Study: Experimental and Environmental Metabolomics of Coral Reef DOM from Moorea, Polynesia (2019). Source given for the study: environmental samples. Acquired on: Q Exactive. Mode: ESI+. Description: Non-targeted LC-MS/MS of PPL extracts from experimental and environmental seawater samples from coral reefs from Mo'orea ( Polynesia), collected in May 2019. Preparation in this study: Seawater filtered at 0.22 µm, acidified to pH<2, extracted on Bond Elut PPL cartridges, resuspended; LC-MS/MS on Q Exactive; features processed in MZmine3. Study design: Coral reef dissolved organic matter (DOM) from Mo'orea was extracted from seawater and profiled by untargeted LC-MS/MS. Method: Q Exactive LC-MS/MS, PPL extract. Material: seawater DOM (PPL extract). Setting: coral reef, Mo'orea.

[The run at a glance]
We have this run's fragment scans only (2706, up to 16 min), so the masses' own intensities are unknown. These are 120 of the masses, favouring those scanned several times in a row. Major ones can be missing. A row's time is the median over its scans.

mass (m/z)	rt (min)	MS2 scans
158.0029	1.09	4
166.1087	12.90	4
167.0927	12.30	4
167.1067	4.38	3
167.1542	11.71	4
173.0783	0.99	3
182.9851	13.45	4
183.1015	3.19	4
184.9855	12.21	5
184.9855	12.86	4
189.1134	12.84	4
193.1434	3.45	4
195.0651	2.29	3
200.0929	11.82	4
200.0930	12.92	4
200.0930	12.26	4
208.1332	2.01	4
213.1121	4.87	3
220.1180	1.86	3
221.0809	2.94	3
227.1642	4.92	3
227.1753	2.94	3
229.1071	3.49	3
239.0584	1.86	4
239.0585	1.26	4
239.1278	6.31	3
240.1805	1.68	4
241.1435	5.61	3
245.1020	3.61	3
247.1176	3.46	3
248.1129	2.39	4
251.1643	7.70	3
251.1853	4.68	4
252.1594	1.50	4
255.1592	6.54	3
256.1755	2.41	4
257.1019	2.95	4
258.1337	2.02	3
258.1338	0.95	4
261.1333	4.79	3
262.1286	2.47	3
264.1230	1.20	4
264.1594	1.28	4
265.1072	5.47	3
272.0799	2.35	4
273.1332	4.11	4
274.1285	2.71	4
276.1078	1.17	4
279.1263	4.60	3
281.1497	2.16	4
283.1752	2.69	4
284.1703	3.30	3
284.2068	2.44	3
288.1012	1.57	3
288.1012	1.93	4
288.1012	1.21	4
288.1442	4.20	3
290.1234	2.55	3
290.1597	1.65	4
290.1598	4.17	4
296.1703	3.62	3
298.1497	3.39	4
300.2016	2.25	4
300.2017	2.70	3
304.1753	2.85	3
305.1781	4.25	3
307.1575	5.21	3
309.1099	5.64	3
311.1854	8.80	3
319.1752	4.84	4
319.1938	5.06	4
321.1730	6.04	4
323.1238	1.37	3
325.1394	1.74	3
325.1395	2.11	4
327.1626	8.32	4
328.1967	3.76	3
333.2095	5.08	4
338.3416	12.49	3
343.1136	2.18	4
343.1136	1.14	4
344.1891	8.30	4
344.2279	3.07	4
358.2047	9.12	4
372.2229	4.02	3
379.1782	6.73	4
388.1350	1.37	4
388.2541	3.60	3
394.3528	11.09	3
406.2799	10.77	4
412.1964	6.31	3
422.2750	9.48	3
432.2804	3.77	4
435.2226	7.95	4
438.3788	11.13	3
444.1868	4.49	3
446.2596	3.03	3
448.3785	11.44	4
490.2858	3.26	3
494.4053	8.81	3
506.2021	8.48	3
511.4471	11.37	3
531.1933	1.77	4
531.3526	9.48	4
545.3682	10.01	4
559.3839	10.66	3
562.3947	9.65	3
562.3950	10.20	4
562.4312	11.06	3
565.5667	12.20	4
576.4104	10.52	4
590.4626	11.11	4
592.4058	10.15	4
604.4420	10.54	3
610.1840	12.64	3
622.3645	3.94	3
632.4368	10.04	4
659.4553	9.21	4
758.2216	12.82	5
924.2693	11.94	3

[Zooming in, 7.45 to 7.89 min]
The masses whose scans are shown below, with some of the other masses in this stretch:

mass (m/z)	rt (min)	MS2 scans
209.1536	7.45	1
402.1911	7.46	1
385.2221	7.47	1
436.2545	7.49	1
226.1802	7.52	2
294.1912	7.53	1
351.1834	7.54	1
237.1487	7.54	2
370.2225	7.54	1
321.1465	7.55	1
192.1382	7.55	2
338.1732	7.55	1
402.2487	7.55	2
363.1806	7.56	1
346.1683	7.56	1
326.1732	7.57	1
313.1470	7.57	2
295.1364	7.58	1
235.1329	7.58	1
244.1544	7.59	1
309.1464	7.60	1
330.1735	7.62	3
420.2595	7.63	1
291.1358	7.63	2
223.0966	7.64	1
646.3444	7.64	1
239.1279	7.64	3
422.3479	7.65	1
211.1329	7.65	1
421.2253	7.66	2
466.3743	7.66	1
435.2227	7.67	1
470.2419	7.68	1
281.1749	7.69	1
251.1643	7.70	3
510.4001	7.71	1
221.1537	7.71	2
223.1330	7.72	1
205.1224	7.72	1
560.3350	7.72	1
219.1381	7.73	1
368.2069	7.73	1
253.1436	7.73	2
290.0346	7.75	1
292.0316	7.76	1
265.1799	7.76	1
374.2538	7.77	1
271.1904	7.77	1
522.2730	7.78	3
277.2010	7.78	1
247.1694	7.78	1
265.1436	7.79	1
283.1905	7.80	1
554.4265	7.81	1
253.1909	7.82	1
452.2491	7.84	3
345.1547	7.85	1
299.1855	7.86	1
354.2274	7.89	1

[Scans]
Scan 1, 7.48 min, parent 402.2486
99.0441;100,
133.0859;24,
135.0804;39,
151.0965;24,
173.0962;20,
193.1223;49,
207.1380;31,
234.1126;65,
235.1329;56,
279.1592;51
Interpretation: Tentative composition C20H36NO7+.
Peak formulas, by exact mass: 99.0441 = C5H7O2+; 133.0859 = C6H13O3+; 135.0804 = C9H11O+; 151.0965 = C6H15O4+; 173.0962 = C12H13O+; 193.1223 = C12H17O2+; 207.1380 = C13H19O2+ (C7H17NO5 lost)

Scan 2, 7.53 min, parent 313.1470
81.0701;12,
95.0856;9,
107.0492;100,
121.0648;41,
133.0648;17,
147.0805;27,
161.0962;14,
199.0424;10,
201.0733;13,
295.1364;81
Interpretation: The ion is C16H25O4S+.
Peak formulas, by exact mass: 81.0701 = C6H9+; 95.0856 = C7H11+; 107.0492 = C7H7O+; 121.0648 = C8H9O+ (C8H16O3S lost); 133.0648 = C9H9O+ (C7H16O3S lost); 147.0805 = C10H11O+ (C6H14O3S lost); 161.0962 = C11H13O+ (C5H12O3S lost); 199.0424 = C9H11O3S+ (C7H14O lost); 201.0733 = C13H13S+; 295.1364 = C16H23O3S+ (H2O lost)

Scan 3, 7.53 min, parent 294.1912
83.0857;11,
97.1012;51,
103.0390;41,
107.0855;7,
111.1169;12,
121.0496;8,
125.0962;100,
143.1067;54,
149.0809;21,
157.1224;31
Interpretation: C13H28NO6+; most likely C13H24O6 as [M+NH4]+. No structure assigned.
Peak formulas, by exact mass: 83.0857 = C6H11+; 97.1012 = C7H13+ (C6H15NO6 lost); 103.0390 = C4H7O3+ (C9H21NO3 lost); 107.0855 = C8H11+; 111.1169 = C8H15+ (C5H13NO6 lost); 121.0496 = C4H9O4+ (C9H19NO2 lost); 125.0962 = C8H13O+; 143.1067 = C8H15O2+ (C5H13NO4 lost); 149.0809 = C6H13O4+ (C7H15NO2 lost); 157.1224 = C9H17O2+ (C4H11NO4 lost)

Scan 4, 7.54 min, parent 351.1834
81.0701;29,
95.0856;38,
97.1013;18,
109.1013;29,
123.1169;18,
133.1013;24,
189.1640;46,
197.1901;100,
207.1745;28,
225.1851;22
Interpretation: By mass alone: 133.1013 C10H13+, 123.1169 C9H15+, 109.1013 C8H13+, 97.1013 C7H13+, 95.0856 C7H11+, 81.0701 C6H9+.

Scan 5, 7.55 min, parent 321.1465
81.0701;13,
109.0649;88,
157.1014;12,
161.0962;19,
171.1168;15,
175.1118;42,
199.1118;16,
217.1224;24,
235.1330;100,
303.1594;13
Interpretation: By mass alone: 171.1168 C13H15+, 157.1014 C12H13+, 109.0649 C7H9O+, 81.0701 C6H9+.

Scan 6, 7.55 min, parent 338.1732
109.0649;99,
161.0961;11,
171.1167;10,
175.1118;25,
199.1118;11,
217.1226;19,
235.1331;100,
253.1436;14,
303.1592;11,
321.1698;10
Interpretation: Candidate ion formulas, none certain: C14H29NO6P+ 0.09. By mass alone: 171.1167 C13H15+, 109.0649 C7H9O+.

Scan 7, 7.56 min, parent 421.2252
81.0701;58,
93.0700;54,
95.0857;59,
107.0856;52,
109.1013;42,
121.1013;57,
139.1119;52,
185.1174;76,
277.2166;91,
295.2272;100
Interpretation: Candidate ion formulas, none certain: C20H37O7S+ 0.86. Top candidate: [M+H]+ of C20H36O7S. Assuming C20H37O7S+: assigned ions: 295.2272 C18H31O3+, 277.2166 C18H29O2+, 185.1174 C10H17O3+, 139.1119 C9H15O+, 109.1013 C8H13+, 107.0856 C8H11+, 95.0857 C7H11+, 93.0700 C7H9+, 81.0701 C6H9+.

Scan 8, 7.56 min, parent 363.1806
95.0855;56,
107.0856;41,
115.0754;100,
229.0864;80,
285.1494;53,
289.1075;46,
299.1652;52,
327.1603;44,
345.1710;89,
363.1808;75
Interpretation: C20H27O6+; most likely C20H26O6 as [M+H]+. No structure assigned.
Peak formulas, by exact mass: 95.0855 = C7H11+; 107.0856 = C8H11+; 115.0754 = C6H11O2+; 229.0864 = C14H13O3+ (C6H14O3 lost); 285.1494 = C18H21O3+ (C2H6O3 lost); 289.1075 = C16H17O5+ (C4H10O lost); 299.1652 = C19H23O3+ (CH2O2 + H2O lost); 363.1808 = C20H27O6+ precursor

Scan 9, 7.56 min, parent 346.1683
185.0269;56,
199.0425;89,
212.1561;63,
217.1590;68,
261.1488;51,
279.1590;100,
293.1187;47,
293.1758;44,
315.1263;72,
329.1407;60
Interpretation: Tentative composition C16H28NO5S+.
Peak formulas, by exact mass: 185.0269 = C8H9O3S+ (C8H19NO2 lost); 199.0425 = C9H11O3S+ (C7H17NO2 lost); 217.1590 = C15H21O+; 261.1488 = C16H21O3+; 279.1590 = C16H23O4+; 315.1263 = C15H23O5S+ (CH5N lost)

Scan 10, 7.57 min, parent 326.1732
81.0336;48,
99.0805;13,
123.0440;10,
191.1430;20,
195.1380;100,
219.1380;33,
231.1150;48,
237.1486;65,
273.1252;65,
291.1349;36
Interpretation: By mass alone: 123.0440 C7H7O2+, 99.0805 C6H11O+, 81.0336 C5H5O+.

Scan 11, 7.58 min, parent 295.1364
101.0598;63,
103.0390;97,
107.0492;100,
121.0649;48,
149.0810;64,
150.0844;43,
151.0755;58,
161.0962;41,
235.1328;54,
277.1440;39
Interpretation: The ion is C16H23O3S+. May be an in-source fragment.
Peak formulas, by exact mass: 101.0598 = C5H9O2+ (C11H14OS lost); 103.0390 = C4H7O3+ (C12H16S lost); 107.0492 = C7H7O+ (C9H16O2S lost); 121.0649 = C8H9O+ (C8H14O2S lost); 151.0755 = C9H11O2+ (C7H12OS lost); 161.0962 = C11H13O+ (C5H10O2S lost); 235.1328 = C14H19O3+ (C2H4S lost)

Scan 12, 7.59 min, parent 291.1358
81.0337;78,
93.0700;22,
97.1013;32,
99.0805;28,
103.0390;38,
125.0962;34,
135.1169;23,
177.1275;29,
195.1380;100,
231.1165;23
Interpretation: Candidate ion formulas, none certain: C13H24O5P+ 0.31. By mass alone: 135.1169 C10H15+, 125.0962 C8H13O+, 103.0390 C4H7O3+, 99.0805 C6H11O+, 97.1013 C7H13+, 93.0700 C7H9+, 81.0337 C5H5O+.

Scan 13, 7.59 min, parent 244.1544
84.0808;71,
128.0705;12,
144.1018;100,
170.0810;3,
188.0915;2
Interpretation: C12H21NO4, seen as [M+H]+. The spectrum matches Icaridin acid, CCC(C)OC(=O)N1CCCCC1CC(=O)O (MSI level 2). Regioisomers cannot be ruled out by MS2.
Peak formulas, by exact mass: 84.0808 = C5H10N+ tetrahydropyridinium (piperidine type); 128.0705 = C6H10NO2+ (C6H12O2 lost); 144.1018 = C7H14NO2+ from *N1CCCCC1CC(=O)O; 170.0810 = C8H12NO3+ from *C(=O)N1CCCCC1CC(=O)O; 188.0915 = C8H14NO4+ from *OC(=O)N1CCCCC1CC(=O)O

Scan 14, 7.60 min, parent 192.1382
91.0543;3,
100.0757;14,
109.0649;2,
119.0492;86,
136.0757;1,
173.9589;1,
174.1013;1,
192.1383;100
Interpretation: [M+H]+ of C12H17NO: DEET, CCN(CC)C(=O)c1cccc(C)c1. Class: Benzene and substituted derivatives.
Peak formulas, by exact mass: 100.0757 = C5H10NO+ from *C(=O)N(CC)CC; 119.0492 = C8H7O+ from *C(=O)c1cccc(C)c1; 192.1383 = C12H18NO+ precursor
Chance of each structure for C12H17NO [M+H]+: DEET, CCN(CC)C(=O)c1cccc(C)c1 (0.94); not listed (0.06)

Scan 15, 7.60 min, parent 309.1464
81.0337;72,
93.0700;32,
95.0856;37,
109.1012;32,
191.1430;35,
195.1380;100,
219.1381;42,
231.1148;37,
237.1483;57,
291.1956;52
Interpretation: The ion is C18H22NaO3+. Another ion of the same compound would help confirm this.
Peak formulas, by exact mass: 81.0337 = C5H5O+; 93.0700 = C7H9+; 95.0856 = C7H11+; 109.1012 = C8H13+; 191.1430 = C13H19O+ (C5H3NaO2 lost); 195.1380 = C12H19O2+ (C6H3NaO lost); 219.1381 = C14H19O2+ (C4H3NaO lost); 237.1483 = C14H21O3+ (C4HNa lost)

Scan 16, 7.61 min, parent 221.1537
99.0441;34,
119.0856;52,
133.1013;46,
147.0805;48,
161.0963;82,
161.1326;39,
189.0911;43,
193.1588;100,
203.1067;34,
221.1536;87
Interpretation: The ion is C14H21O2+.
Peak formulas, by exact mass: 99.0441 = C5H7O2+ (C9H14 lost); 119.0856 = C9H11+ (C5H10O2 lost); 133.1013 = C10H13+ (C4H8O2 lost); 147.0805 = C10H11O+ (C4H10O lost); 161.0963 = C11H13O+ (C3H8O lost); 161.1326 = C12H17+ (C2H4O2 lost); 193.1588 = C13H21O+ (CO lost); 221.1536 = C14H21O2+ precursor

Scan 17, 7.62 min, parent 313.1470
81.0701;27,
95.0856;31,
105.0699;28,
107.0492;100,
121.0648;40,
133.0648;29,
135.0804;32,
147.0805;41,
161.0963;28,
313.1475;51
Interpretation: The ion is C16H25O4S+.
Peak formulas, by exact mass: 81.0701 = C6H9+; 95.0856 = C7H11+; 105.0699 = C8H9+; 107.0492 = C7H7O+; 121.0648 = C8H9O+ (C8H16O3S lost); 133.0648 = C9H9O+ (C7H16O3S lost); 135.0804 = C9H11O+ (C7H14O3S lost); 147.0805 = C10H11O+ (C6H14O3S lost); 161.0963 = C11H13O+ (C5H12O3S lost); 313.1475 = C16H25O4S+ precursor

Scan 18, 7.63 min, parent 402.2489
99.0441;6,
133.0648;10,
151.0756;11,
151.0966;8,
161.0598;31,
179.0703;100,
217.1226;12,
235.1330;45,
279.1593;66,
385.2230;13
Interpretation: C20H36NO7+; most likely C20H32O7 as [M+NH4]+. No structure assigned.
Peak formulas, by exact mass: 99.0441 = C5H7O2+; 133.0648 = C9H9O+; 151.0756 = C9H11O2+; 151.0966 = C6H15O4+; 161.0598 = C10H9O2+; 179.0703 = C10H11O3+; 217.1226 = C14H17O2+; 385.2230 = C20H33O7+ (NH3 lost)

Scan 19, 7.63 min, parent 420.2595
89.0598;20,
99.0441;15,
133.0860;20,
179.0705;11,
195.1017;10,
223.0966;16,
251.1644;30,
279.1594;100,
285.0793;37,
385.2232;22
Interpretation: The ion is C20H38NO8+. Another ion of the same compound would help confirm this. Much of the strong signal is not assigned to this ion.

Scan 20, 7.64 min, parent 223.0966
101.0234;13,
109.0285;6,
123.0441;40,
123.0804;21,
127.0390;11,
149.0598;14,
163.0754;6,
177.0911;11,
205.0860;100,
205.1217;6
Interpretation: The ion is C12H15O4+.
Peak formulas, by exact mass: 101.0234 = C4H5O3+ (C8H10O lost); 109.0285 = C6H5O2+ (C6H10O2 lost); 123.0441 = C7H7O2+ (C5H8O2 lost); 123.0804 = C8H11O+ (C4H4O3 lost); 127.0390 = C6H7O3+ (C6H8O lost); 149.0598 = C9H9O2+ (C3H6O2 lost); 163.0754 = C10H11O2+ (C2H4O2 lost); 177.0911 = C11H13O2+ (CH2O2 lost); 205.0860 = C12H13O3+ (H2O lost)

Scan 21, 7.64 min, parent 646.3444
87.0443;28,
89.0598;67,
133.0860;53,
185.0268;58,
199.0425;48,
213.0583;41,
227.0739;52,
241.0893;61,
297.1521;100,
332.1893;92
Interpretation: By mass alone: 133.0860 C6H13O3+, 89.0598 C4H9O2+, 87.0443 C4H7O2+. Possible markers: 133.0860 (polyethylene glycol unit), 89.0598 (polyethylene glycol unit).

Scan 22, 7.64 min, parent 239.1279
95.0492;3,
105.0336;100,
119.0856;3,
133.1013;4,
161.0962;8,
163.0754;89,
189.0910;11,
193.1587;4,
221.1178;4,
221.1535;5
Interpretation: C13H19O4+; most likely C13H18O4 as [M+H]+. No structure assigned. Class: Benzene and substituted derivatives.
Peak formulas, by exact mass: 105.0336 = C7H5O+ (C6H14O3 lost); 161.0962 = C11H13O+ (C2H6O3 lost); 163.0754 = C10H11O2+ (C3H8O2 lost); 189.0910 = C12H13O2+

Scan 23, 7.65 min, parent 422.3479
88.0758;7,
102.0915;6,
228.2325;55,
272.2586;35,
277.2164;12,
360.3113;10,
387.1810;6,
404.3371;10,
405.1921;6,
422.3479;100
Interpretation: Tentative composition C22H48NO6+.
Peak formulas, by exact mass: 88.0758 = C4H10NO+; 102.0915 = C5H12NO+; 228.2325 = C14H30NO+ (C8H18O5 lost); 272.2586 = C16H34NO2+ (C6H14O4 lost); 360.3113 = C20H42NO4+ (C2H6O2 lost); 404.3371 = C22H46NO5+ (H2O lost); 422.3479 = C22H48NO6+ precursor

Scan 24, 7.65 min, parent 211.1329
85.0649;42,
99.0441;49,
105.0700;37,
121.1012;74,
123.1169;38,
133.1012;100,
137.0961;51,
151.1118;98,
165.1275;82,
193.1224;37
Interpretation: The ion is C12H19O3+.
Peak formulas, by exact mass: 85.0649 = C5H9O+ (C7H10O2 lost); 99.0441 = C5H7O2+ (C7H12O lost); 105.0700 = C8H9+ (C4H10O3 lost); 123.1169 = C9H15+ (C3H4O3 lost); 133.1012 = C10H13+ (C2H6O3 lost); 137.0961 = C9H13O+ (C3H6O2 lost); 151.1118 = C10H15O+ (C2H4O2 lost); 165.1275 = C11H17O+ (CH2O2 lost); 193.1224 = C12H17O2+ (H2O lost)

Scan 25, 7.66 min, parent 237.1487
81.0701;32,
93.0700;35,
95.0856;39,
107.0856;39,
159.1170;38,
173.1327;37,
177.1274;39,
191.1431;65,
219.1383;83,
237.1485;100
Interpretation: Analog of Damsin (C=C1C(=O)OC2C1CCC(C)C1CCC(=O)C12C); mass difference -12.0000, -C. Ion C14H21O3+, neutral C14H20O3. Treat the relationship as a lead only.
Peak formulas, by exact mass: 81.0701 = C6H9+ (C8H12O3 lost); 93.0700 = C7H9+ (C7H12O3 lost); 95.0856 = C7H11+ (C7H10O3 lost); 107.0856 = C8H11+ (C6H10O3 lost); 159.1170 = C12H15+ (C2H6O3 lost); 173.1327 = C13H17+ (CH2O2 + H2O lost); 177.1274 = C12H17O+ (C2H4O2 lost); 191.1431 = C13H19O+ (CH2O2 lost); 219.1383 = C14H19O2+ (H2O lost); 237.1485 = C14H21O3+ precursor

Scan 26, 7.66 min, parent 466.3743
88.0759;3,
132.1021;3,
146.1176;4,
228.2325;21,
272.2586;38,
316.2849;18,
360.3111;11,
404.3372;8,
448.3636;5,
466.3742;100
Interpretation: Tentative composition C24H52NO7+.
Peak formulas, by exact mass: 88.0759 = C4H10NO+; 132.1021 = C6H14NO2+; 146.1176 = C7H16NO2+; 228.2325 = C14H30NO+; 272.2586 = C16H34NO2+ (C8H18O5 lost); 316.2849 = C18H38NO3+ (C6H14O4 lost); 360.3111 = C20H42NO4+ (C4H10O3 lost); 404.3372 = C22H46NO5+ (C2H6O2 lost); 448.3636 = C24H50NO6+ (H2O lost); 466.3742 = C24H52NO7+ precursor
Chance of each structure for C24H51NO7 [M+H]+: CCCCCCCCCCN(CCOCCO)CCOCCOCCOCCOCCO (in silico) (0.10); not listed (0.90)

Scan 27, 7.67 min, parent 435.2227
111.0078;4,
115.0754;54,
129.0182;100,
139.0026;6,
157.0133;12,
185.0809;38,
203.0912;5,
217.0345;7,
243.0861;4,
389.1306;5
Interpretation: C20H35O10+; most likely C20H34O10 as [M+H]+. No structure assigned. Class: Carboxylic acids and derivatives.
Peak formulas, by exact mass: 111.0078 = C5H3O3+; 115.0754 = C6H11O2+; 129.0182 = C5H5O4+; 157.0133 = C6H5O5+; 185.0809 = C9H13O4+; 203.0912 = C9H15O5+; 217.0345 = C8H9O7+; 243.0861 = C11H15O6+ (C9H20O4 lost)

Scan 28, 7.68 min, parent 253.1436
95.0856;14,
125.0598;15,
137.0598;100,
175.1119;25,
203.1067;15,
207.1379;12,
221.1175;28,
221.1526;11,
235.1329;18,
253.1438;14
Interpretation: The ion is C14H21O4+.
Peak formulas, by exact mass: 95.0856 = C7H11+ (C7H10O4 lost); 125.0598 = C7H9O2+ (C7H12O2 lost); 137.0598 = C8H9O2+ (C6H12O2 lost); 175.1119 = C12H15O+ (C2H6O3 lost); 203.1067 = C13H15O2+; 207.1379 = C13H19O2+ (CH2O2 lost); 221.1175 = C13H17O3+ (CH4O lost); 235.1329 = C14H19O3+ (H2O lost); 253.1438 = C14H21O4+ precursor

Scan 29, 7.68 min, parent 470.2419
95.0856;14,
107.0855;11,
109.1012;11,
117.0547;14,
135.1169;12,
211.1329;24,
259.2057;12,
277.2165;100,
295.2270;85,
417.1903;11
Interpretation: Candidate ion formulas, none certain: C20H40NO9S+ 0.23. By mass alone: 135.1169 C10H15+, 117.0547 C5H9O3+, 109.1012 C8H13+, 107.0855 C8H11+, 95.0856 C7H11+.

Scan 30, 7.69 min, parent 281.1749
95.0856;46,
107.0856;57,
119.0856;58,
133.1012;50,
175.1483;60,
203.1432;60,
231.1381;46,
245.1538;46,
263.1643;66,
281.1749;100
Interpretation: The ion is C16H25O4+.
Peak formulas, by exact mass: 95.0856 = C7H11+ (C9H14O4 lost); 107.0856 = C8H11+ (C8H14O4 lost); 119.0856 = C9H11+ (C7H14O4 lost); 133.1012 = C10H13+ (C6H12O4 lost); 175.1483 = C13H19+ (C3H6O4 lost); 203.1432 = C14H19O+ (C2H6O3 lost); 231.1381 = C15H19O2+; 245.1538 = C16H21O2+ (2 H2O lost); 263.1643 = C16H23O3+ (H2O lost); 281.1749 = C16H25O4+ precursor

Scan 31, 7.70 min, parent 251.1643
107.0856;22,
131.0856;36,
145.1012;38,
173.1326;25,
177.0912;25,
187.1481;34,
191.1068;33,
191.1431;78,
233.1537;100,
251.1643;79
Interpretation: C15H23O3+; most likely C15H22O3 as [M+H]+. No structure assigned.
Peak formulas, by exact mass: 107.0856 = C8H11+ (C7H12O3 lost); 131.0856 = C10H11+ (C5H12O3 lost); 145.1012 = C11H13+ (C4H10O3 lost); 173.1326 = C13H17+ (C2H6O3 lost); 177.0912 = C11H13O2+ (C4H10O lost); 187.1481 = C14H19+ (CH2O2 + H2O lost); 191.1068 = C12H15O2+ (C3H8O lost); 191.1431 = C13H19O+ (C2H4O2 lost); 233.1537 = C15H21O2+ (H2O lost); 251.1643 = C15H23O3+ precursor

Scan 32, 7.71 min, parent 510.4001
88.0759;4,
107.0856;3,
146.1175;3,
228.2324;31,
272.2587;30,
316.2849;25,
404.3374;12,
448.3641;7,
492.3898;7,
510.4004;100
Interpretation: C26H56NO8+; most likely C26H55NO8 as [M+H]+. No structure assigned. A better scan would help confirm this.
Peak formulas, by exact mass: 88.0759 = C4H10NO+; 107.0856 = C8H11+; 146.1175 = C7H16NO2+; 228.2324 = C14H30NO+; 272.2587 = C16H34NO2+; 316.2849 = C18H38NO3+ (C8H18O5 lost); 404.3374 = C22H46NO5+ (C4H10O3 lost); 448.3641 = C24H50NO6+ (C2H6O2 lost); 492.3898 = C26H54NO7+ (H2O lost); 510.4004 = C26H56NO8+ precursor
Chance of each structure for C26H55NO8 [M+H]+: CCCCCCCCCCN(CCOCCOCCOCCO)CCOCCOCCOCCO (0.36); not listed (0.64)

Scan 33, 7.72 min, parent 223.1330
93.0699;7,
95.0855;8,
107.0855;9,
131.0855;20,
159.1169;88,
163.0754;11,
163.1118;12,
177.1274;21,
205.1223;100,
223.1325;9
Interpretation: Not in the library, but it fragments like parthenolide (C=C1C(=O)OC2C1CCC(C)=CCCC1(C)OC21) offset by -26.0157 = -C2H2. Likely C13H18O3, observed as [M+H]+. Most simply C2H2 fewer, position undetermined. The scaffold is a hypothesis.
Peak formulas, by exact mass: 93.0699 = C7H9+ (C6H10O3 lost); 95.0855 = C7H11+ (C6H8O3 lost); 107.0855 = C8H11+ (C5H8O3 lost); 131.0855 = C10H11+ (C3H8O3 lost); 159.1169 = C12H15+ (CH2O2 + H2O lost); 163.0754 = C10H11O2+ (C3H8O lost); 163.1118 = C11H15O+ (C2H4O2 lost); 177.1274 = C12H17O+ (CH2O2 lost); 205.1223 = C13H17O2+ (H2O lost); 223.1325 = C13H19O3+ precursor

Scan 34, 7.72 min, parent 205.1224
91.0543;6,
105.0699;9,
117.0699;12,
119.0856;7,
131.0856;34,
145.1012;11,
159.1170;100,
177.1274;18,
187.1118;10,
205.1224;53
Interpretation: Elutes with scan 33, and together they fit one molecule, C13H18O3, as [M+H]+ there and [M+H-H2O]+ here. The ion is then C13H17O2+.
Peak formulas, by exact mass: 91.0543 = C7H7+ (C6H10O2 lost); 105.0699 = C8H9+ (C5H8O2 lost); 117.0699 = C9H9+ (C4H8O2 lost); 119.0856 = C9H11+ (C4H6O2 lost); 131.0856 = C10H11+ (C3H6O2 lost); 145.1012 = C11H13+ (C2H4O2 lost); 159.1170 = C12H15+ (CH2O2 lost); 177.1274 = C12H17O+ (CO lost); 187.1118 = C13H15O+ (H2O lost); 205.1224 = C13H17O2+ precursor

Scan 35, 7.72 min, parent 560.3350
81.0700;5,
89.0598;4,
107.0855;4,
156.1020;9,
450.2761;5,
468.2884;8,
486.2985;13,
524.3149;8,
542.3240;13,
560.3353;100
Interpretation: Candidate ion formulas, none certain: C28H51NO8P+ 0.89. Top candidate: [M+H]+ of C28H50NO8P. Assuming C28H51NO8P+: assigned ions: 542.3240 C28H49NO7P+, 524.3149 C28H47NO6P+, 486.2985 C25H45NO6P+, 468.2884 C25H43NO5P+, 450.2761 C25H41NO4P+, 156.1020 C8H14NO2+, 107.0855 C8H11+, 81.0700 C6H9+. Losses from the precursor: H2O to 542.3240, 2 H2O to 524.3149.

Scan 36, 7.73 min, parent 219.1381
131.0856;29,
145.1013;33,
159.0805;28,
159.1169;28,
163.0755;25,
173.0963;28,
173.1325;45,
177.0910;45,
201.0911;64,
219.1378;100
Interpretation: The ion is C14H19O2+.
Peak formulas, by exact mass: 131.0856 = C10H11+ (C4H8O2 lost); 145.1013 = C11H13+ (C3H6O2 lost); 159.0805 = C11H11O+ (C3H8O lost); 159.1169 = C12H15+ (C2H4O2 lost); 163.0755 = C10H11O2+ (C4H8 lost); 173.0963 = C12H13O+ (C2H6O lost); 173.1325 = C13H17+ (CH2O2 lost); 177.0910 = C11H13O2+ (C3H6 lost); 219.1378 = C14H19O2+ precursor

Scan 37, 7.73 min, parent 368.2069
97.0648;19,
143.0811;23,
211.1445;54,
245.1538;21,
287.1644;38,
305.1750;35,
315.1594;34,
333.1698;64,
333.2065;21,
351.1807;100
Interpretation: C19H30NO6+; most likely C19H26O6 as [M+NH4]+. No structure assigned.
Peak formulas, by exact mass: 97.0648 = C6H9O+; 245.1538 = C16H21O2+ (C3H9NO4 lost); 287.1644 = C18H23O3+; 305.1750 = C18H25O4+ (CH5NO2 lost); 315.1594 = C19H23O4+ (2 H2O + NH3 lost); 333.1698 = C19H25O5+ (H2O + NH3 lost); 351.1807 = C19H27O6+ (NH3 lost)

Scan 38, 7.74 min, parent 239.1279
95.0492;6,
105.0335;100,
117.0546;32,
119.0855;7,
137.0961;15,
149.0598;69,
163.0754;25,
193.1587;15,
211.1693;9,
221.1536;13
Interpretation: C13H19O4+; most likely C13H18O4 as [M+H]+. No structure assigned. Class: Benzene and substituted derivatives.
Peak formulas, by exact mass: 95.0492 = C6H7O+ (C7H12O3 lost); 105.0335 = C7H5O+ (C6H14O3 lost); 117.0546 = C5H9O3+ (C8H10O lost); 119.0855 = C9H11+ (C4H8O4 lost); 137.0961 = C9H13O+ (C4H6O3 lost); 149.0598 = C9H9O2+ (C4H10O2 lost); 163.0754 = C10H11O2+ (C3H8O2 lost)

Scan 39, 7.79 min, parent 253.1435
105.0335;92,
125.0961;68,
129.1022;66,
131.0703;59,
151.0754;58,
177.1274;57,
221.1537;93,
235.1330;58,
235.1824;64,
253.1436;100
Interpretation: C14H21O4+ fits the precursor's mass; [M+H]+ of C14H20O4. Structure not assigned.
Peak formulas, by exact mass: 105.0335 = C7H5O+ (C7H16O3 lost); 125.0961 = C8H13O+ (C6H8O3 lost); 131.0703 = C6H11O3+ (C8H10O lost); 151.0754 = C9H11O2+ (C5H10O2 lost); 177.1274 = C12H17O+ (C2H4O3 lost); 235.1330 = C14H19O3+ (H2O lost); 253.1436 = C14H21O4+ precursor

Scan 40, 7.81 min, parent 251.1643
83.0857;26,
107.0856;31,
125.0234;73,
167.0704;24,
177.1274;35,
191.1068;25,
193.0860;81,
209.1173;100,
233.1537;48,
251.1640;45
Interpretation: The ion is C15H23O3+.
Peak formulas, by exact mass: 83.0857 = C6H11+ (C9H12O3 lost); 107.0856 = C8H11+ (C7H12O3 lost); 125.0234 = C6H5O3+ (C9H18 lost); 167.0704 = C9H11O3+ (C6H12 lost); 177.1274 = C12H17O+ (C3H6O2 lost); 191.1068 = C12H15O2+ (C3H8O lost); 193.0860 = C11H13O3+ (C4H10 lost); 209.1173 = C12H17O3+ (C3H6 lost); 233.1537 = C15H21O2+ (H2O lost); 251.1640 = C15H23O3+ precursor

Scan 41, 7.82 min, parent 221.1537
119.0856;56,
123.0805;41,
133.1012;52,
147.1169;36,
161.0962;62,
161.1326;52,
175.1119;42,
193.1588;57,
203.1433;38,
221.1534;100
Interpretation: The ion is C14H21O2+.
Peak formulas, by exact mass: 119.0856 = C9H11+ (C5H10O2 lost); 123.0805 = C8H11O+ (C6H10O lost); 133.1012 = C10H13+ (C4H8O2 lost); 147.1169 = C11H15+ (C3H6O2 lost); 161.0962 = C11H13O+ (C3H8O lost); 161.1326 = C12H17+ (C2H4O2 lost); 175.1119 = C12H15O+ (C2H6O lost); 193.1588 = C13H21O+ (CO lost); 203.1433 = C14H19O+ (H2O lost); 221.1534 = C14H21O2+ precursor

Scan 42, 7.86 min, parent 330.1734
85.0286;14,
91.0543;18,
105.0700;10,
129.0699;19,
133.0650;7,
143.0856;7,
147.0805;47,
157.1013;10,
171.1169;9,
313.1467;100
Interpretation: C16H28NO4S+; most likely C16H24O4S as [M+NH4]+. No structure assigned.
Peak formulas, by exact mass: 85.0286 = C4H5O2+; 91.0543 = C7H7+; 105.0700 = C8H9+; 129.0699 = C10H9+; 133.0650 = C9H9O+; 143.0856 = C11H11+; 147.0805 = C10H11O+; 157.1013 = C12H13+; 171.1169 = C13H15+; 313.1467 = C16H25O4S+ (NH3 lost)

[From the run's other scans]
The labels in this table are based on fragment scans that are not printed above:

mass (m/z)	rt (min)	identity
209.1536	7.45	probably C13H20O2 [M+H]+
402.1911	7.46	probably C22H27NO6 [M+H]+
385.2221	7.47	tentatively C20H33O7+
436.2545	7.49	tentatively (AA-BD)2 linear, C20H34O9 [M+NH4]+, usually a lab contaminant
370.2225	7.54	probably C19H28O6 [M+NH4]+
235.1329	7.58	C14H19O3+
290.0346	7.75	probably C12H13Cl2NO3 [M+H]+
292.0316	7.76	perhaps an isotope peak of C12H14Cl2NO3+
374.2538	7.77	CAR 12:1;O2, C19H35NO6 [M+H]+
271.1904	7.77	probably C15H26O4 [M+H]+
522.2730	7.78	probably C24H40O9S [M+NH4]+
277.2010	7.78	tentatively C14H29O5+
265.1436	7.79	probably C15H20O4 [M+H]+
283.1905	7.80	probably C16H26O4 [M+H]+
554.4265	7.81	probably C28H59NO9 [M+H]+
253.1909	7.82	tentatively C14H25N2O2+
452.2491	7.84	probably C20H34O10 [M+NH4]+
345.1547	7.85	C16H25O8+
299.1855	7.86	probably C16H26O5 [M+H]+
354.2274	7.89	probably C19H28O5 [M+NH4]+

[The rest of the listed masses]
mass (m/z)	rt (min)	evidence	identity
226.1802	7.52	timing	probably [M+NH4]+ of the molecule that gives 209.1536 (C13H20O2)
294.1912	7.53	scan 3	probably C13H24O6 [M+NH4]+
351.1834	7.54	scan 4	not assigned
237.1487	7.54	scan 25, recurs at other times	C14H21O3+ (perhaps background, or a peak's tail)
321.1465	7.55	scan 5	not assigned
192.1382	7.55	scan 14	DEET, C12H17NO [M+H]+
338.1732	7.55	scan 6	not assigned
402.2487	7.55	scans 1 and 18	probably C20H32O7 [M+NH4]+
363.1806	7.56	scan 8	probably C20H26O6 [M+H]+
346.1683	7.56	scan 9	tentatively C16H28NO5S+
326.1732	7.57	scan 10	not assigned
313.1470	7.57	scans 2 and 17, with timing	probably [M+H]+ of the molecule that gives 330.1735 (C16H24O4S)
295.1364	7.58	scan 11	probably C16H23O3S+
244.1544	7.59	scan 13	putatively Icaridin acid, C12H21NO4 [M+H]+
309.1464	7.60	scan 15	probably C18H22NaO3+
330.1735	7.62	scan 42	probably C16H24O4S [M+NH4]+
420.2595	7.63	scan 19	probably C20H38NO8+ (the spectrum may be mixed)
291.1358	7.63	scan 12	not assigned
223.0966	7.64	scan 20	C12H15O4+
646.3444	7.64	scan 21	not assigned
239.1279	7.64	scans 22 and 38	probably C13H18O4 [M+H]+
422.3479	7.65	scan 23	tentatively C22H48NO6+
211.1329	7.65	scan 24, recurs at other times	C12H19O3+ (perhaps background, or a peak's tail)
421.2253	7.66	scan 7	not assigned
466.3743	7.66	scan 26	tentatively C24H52NO7+
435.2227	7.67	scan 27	probably C20H34O10 [M+H]+
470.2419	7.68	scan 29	not assigned
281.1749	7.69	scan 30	C16H25O4+
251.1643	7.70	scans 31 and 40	probably C15H22O3 [M+H]+
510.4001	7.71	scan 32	probably C26H55NO8 [M+H]+
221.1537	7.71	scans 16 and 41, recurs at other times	C14H21O2+ (perhaps background, or a peak's tail)
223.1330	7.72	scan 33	probably C13H18O3 [M+H]+
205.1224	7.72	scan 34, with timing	probably [M+H-H2O]+ of the molecule that gives 223.1330 (C13H18O3)
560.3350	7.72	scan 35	not assigned
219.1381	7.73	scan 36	C14H19O2+
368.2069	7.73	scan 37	probably C19H26O6 [M+NH4]+
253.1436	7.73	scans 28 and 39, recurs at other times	probably C14H20O4 [M+H]+ (perhaps background, or a peak's tail)
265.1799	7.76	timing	probably [M+H-H2O]+ of the molecule that gives 283.1905 (C16H26O4)
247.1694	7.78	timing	probably [M+H-2H2O]+ of the molecule that gives 283.1905 (C16H26O4)

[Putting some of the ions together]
- At 7.45 min, 2 masses probably come from one molecule, C13H20O2: 209.1536 [M+H]+ and 226.1802 [M+NH4]+.
- At 7.62 min, 2 masses probably come from one molecule, C16H24O4S: 330.1735 [M+NH4]+ and 313.1470 [M+H]+.
- At 7.72 min, 2 masses probably come from one molecule, C13H18O3: 223.1330 [M+H]+ and 205.1224 [M+H-H2O]+.
- At 7.80 min, 3 masses probably come from one molecule, C16H26O4: 283.1905 [M+H]+, 265.1799 [M+H-H2O]+ and 247.1694 [M+H-2H2O]+.